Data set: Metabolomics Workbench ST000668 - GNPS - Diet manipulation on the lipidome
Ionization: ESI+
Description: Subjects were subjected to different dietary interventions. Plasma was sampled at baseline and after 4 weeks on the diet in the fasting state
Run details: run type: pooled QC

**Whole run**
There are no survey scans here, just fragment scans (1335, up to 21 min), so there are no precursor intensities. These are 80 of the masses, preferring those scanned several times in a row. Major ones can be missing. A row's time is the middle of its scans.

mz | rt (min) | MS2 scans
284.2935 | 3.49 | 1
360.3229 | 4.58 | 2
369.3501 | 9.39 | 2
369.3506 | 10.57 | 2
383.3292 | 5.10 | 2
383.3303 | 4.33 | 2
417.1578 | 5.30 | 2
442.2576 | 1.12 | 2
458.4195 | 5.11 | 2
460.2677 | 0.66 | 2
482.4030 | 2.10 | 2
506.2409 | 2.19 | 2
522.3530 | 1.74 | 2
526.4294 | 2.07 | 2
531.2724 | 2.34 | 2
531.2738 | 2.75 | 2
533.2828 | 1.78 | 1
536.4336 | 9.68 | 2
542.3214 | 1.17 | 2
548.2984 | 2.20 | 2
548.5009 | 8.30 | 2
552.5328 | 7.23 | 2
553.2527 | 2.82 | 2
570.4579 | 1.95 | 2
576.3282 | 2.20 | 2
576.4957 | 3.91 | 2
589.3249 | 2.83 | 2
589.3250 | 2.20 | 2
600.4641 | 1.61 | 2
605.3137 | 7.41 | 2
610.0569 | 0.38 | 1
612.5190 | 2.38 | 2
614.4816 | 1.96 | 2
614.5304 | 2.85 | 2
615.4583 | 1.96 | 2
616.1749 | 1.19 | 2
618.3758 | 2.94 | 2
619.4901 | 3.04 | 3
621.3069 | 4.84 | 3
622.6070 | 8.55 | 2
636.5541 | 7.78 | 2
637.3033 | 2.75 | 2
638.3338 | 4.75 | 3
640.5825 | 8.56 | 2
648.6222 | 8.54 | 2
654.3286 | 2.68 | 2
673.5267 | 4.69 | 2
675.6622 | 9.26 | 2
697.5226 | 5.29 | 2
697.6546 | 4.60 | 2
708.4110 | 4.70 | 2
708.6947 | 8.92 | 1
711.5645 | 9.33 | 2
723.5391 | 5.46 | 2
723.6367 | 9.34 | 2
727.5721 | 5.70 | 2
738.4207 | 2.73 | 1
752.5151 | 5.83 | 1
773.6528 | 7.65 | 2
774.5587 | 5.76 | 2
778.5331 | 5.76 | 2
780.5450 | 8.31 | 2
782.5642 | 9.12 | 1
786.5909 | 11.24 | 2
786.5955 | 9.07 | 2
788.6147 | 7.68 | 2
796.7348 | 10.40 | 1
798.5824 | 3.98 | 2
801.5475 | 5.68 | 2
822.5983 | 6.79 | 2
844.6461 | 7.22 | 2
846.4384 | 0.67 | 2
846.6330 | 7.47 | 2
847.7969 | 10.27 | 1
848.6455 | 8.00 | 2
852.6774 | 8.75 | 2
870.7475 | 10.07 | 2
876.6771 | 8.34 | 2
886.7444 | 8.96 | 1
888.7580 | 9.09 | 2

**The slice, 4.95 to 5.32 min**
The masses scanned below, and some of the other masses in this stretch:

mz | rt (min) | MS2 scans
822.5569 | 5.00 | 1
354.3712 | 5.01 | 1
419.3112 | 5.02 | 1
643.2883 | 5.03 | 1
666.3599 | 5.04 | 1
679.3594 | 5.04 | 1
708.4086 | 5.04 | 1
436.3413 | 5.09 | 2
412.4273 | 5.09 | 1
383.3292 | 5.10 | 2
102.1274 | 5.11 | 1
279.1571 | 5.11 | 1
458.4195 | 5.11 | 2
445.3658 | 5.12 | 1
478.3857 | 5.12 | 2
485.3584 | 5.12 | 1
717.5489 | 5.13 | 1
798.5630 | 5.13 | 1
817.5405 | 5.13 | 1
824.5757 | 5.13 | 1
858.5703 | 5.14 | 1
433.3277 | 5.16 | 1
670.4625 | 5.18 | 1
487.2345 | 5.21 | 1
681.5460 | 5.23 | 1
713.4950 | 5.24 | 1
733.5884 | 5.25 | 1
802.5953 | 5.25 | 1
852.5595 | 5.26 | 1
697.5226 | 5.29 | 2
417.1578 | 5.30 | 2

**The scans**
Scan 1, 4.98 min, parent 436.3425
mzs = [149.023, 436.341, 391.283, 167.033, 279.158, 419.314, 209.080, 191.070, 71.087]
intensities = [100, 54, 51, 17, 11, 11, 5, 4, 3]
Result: C26H46NO4+; most likely C26H42O4 as [M+NH4]+. No structure assigned. Class: Benzene and substituted derivatives.
Assigned peaks: m/z 149.023 C8H5O3+; m/z 167.033 C8H7O4+; m/z 191.070 C11H11O3+; m/z 209.080 C11H13O4+; m/z 279.158 C16H23O4+ (C10H23N lost); m/z 391.283 C24H39O4+ (C2H7N lost); m/z 419.314 C26H43O4+ (NH3 lost); m/z 436.341 C26H46NO4+ precursor

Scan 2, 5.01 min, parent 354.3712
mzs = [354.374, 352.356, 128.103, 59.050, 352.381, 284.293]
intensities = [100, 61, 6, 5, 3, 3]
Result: Tentative composition C23H48NO+.

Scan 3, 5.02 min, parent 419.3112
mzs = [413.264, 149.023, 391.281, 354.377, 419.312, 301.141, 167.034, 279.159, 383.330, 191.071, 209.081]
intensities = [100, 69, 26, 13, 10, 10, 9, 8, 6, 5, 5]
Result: Composition C26H43O4+; not identified further. Much of the strong signal is not assigned to this ion.

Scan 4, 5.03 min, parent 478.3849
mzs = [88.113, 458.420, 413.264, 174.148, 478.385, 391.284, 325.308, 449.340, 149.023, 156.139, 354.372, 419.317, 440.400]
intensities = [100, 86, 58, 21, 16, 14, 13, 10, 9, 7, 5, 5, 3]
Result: Tentative composition C29H52NO4+. This scan alone may not settle the call.
Assigned peaks: m/z 88.113 C5H14N+; m/z 149.023 C8H5O3+; m/z 156.139 C9H18NO+; m/z 174.148 C9H20NO2+; m/z 325.308 C21H41O2+ (C8H11NO2 lost); m/z 354.372 C23H48NO+ (C6H4O3 lost); m/z 391.284 C24H39O4+ (C5H13N lost); m/z 419.317 C26H43O4+ (C3H9N lost); m/z 478.385 C29H52NO4+ precursor

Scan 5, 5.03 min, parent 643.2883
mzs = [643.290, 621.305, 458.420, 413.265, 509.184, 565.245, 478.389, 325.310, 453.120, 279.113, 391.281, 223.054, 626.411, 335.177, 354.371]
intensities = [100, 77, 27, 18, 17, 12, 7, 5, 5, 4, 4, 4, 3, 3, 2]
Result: Tentative composition C33H50NaO7P2+. This ion alone may not settle the call.

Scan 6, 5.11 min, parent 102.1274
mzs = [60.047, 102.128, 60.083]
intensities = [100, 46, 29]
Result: Tentative composition C6H16N+. Much of the strong signal is not assigned to this ion.

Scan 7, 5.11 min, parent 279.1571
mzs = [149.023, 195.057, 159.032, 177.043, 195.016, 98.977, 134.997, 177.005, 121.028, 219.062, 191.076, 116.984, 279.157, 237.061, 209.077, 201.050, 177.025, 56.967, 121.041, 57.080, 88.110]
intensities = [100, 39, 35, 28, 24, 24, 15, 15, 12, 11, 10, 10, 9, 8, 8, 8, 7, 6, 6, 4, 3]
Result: Tentatively Diisobutyl phthalate, CC(C)COC(=O)c1ccccc1C(=O)OCC(C)C or a related isomer (C16H22O4, [M+H]+). Much of the strong signal is not assigned to this ion.

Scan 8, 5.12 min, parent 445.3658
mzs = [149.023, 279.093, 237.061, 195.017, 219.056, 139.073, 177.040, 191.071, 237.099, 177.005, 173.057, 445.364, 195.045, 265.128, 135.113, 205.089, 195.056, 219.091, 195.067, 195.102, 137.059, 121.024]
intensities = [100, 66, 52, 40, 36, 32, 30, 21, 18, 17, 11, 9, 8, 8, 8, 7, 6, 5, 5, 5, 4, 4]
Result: Tentative composition C29H49O3+. Much of the strong signal is not assigned to this ion.

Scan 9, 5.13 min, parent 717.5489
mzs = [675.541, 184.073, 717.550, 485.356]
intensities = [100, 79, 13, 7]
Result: C39H78N2O7P+; most likely C39H77N2O7P as [M+H]+. No structure assigned.
Assigned peaks: m/z 184.073 C5H15NO4P+; m/z 675.541 C37H76N2O6P+ (C2H2O lost); m/z 717.550 C39H78N2O7P+ precursor

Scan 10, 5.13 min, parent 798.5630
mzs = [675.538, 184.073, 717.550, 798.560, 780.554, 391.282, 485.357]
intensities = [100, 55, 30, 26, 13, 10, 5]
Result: Composition C44H81NO9P+; not identified further.

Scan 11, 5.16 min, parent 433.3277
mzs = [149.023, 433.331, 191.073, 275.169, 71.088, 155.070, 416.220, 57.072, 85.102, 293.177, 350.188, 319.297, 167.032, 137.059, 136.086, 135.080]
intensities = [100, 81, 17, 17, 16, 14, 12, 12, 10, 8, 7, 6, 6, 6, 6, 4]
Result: Composition C27H45O4+; not identified further.
Assigned peaks: m/z 135.080 C9H11O+; m/z 137.059 C8H9O2+; m/z 149.023 C8H5O3+; m/z 155.070 C8H11O3+; m/z 319.297 C22H39O+ (C5H6O3 lost); m/z 433.331 C27H45O4+ precursor

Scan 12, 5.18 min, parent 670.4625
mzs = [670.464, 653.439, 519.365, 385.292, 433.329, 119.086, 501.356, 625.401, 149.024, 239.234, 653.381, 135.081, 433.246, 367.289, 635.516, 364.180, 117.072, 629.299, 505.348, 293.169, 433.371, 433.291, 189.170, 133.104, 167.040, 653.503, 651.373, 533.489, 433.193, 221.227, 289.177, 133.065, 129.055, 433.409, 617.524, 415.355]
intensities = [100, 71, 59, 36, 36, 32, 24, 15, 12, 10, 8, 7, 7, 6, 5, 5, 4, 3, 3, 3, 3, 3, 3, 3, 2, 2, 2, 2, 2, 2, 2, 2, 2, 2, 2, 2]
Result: Tentative composition C40H64NO7+.
Assigned peaks: m/z 119.086 C9H11+; m/z 135.081 C9H11O+; m/z 149.024 C8H5O3+; m/z 385.292 C22H41O5+; m/z 433.329 C27H45O4+; m/z 501.356 C31H49O5+ (C9H15NO2 lost); m/z 519.365 C31H51O6+ (C9H13NO lost); m/z 653.439 C40H61O7+ (NH3 lost); m/z 670.464 C40H64NO7+ precursor

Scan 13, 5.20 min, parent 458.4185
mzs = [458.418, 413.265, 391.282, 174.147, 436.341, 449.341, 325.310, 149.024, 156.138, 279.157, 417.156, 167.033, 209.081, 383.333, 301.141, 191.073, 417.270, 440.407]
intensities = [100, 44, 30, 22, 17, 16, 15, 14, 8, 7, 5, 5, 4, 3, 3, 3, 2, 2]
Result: Composition C27H56NO4+; not identified further. This scan alone may not settle the call. Much of the strong signal is not assigned to this ion.

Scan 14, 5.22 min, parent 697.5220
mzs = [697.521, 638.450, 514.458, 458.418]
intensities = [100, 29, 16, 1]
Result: [M+Na]+ of SM 32:1;O2, C37H75N2O6P.
Assigned peaks: m/z 638.450 C34H66NNaO6P+ (C3H9N lost); m/z 697.521 C37H75N2NaO6P+ precursor

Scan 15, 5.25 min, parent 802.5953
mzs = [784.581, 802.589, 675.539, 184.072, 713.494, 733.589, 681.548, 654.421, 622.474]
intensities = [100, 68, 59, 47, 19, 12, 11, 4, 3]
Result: Tentatively the lipid PC 36:2;O (C44H84NO9P, [M+H]+).
Assigned peaks: m/z 184.072 C5H15NO4P+; m/z 713.494 C39H72NO8P+•; m/z 784.581 C44H83NO8P+ (H2O lost); m/z 802.589 C44H85NO9P+ precursor

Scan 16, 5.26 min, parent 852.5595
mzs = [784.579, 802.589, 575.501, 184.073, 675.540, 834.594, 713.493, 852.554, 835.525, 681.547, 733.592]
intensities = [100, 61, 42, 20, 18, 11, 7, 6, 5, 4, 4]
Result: Precursor ion composition C43H83NO13P+; no structure assigned.
Assigned peaks: m/z 184.073 C5H15NO4P+; m/z 575.501 C37H67O4+; m/z 675.540 C38H75O9+ (C5H8NO4P lost); m/z 681.547 C37H77O10+ (C6H6NO3P lost); m/z 713.493 C36H74O11P+ (C7H9NO2 lost); m/z 852.554 C43H83NO13P+ precursor

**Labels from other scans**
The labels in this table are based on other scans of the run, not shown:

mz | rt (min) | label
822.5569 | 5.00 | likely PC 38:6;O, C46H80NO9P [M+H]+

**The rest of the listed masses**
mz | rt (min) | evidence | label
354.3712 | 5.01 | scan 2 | tentatively C23H48NO+
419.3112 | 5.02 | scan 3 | probably C26H43O4+ (the spectrum may be mixed)
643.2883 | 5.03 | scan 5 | tentatively C33H50NaO7P2+
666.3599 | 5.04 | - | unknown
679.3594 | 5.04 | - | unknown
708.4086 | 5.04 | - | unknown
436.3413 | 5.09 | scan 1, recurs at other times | probably C26H42O4 [M+NH4]+ (perhaps background, or a peak's tail)
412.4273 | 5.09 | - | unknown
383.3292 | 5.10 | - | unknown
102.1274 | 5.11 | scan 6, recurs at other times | tentatively C6H16N+ (the spectrum may be mixed) (perhaps background, or a peak's tail)
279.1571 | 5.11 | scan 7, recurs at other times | tentatively Diisobutyl phthalate or an isomer, C16H22O4 [M+H]+ (the spectrum may be mixed), usually a lab contaminant (perhaps background, or a peak's tail)
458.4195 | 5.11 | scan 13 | probably C27H56NO4+ (the spectrum may be mixed)
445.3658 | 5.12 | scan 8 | tentatively C29H49O3+ (the spectrum may be mixed)
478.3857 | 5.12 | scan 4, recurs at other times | tentatively C29H52NO4+ (perhaps background, or a peak's tail)
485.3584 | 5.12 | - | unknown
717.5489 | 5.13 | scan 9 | probably C39H77N2O7P [M+H]+
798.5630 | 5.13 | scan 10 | probably C44H81NO9P+
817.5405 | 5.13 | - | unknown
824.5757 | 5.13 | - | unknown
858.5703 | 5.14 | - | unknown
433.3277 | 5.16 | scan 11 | C27H45O4+
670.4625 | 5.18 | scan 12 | tentatively C40H64NO7+
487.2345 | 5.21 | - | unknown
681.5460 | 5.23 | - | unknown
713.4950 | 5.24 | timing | probably [M+K]+ of the molecule that gives 697.5226 (SM 32:1;O2)
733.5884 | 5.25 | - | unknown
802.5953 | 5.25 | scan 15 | tentatively PC 36:2;O, C44H84NO9P [M+H]+
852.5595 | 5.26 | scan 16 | C43H83NO13P+
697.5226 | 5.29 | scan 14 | SM 32:1;O2, C37H75N2O6P [M+Na]+
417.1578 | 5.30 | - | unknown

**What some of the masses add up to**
- At 5.29 min, 2 masses probably come from one molecule, SM 32:1;O2 (C37H75N2O6P): 697.5226 [M+Na]+ and 713.4950 [M+K]+.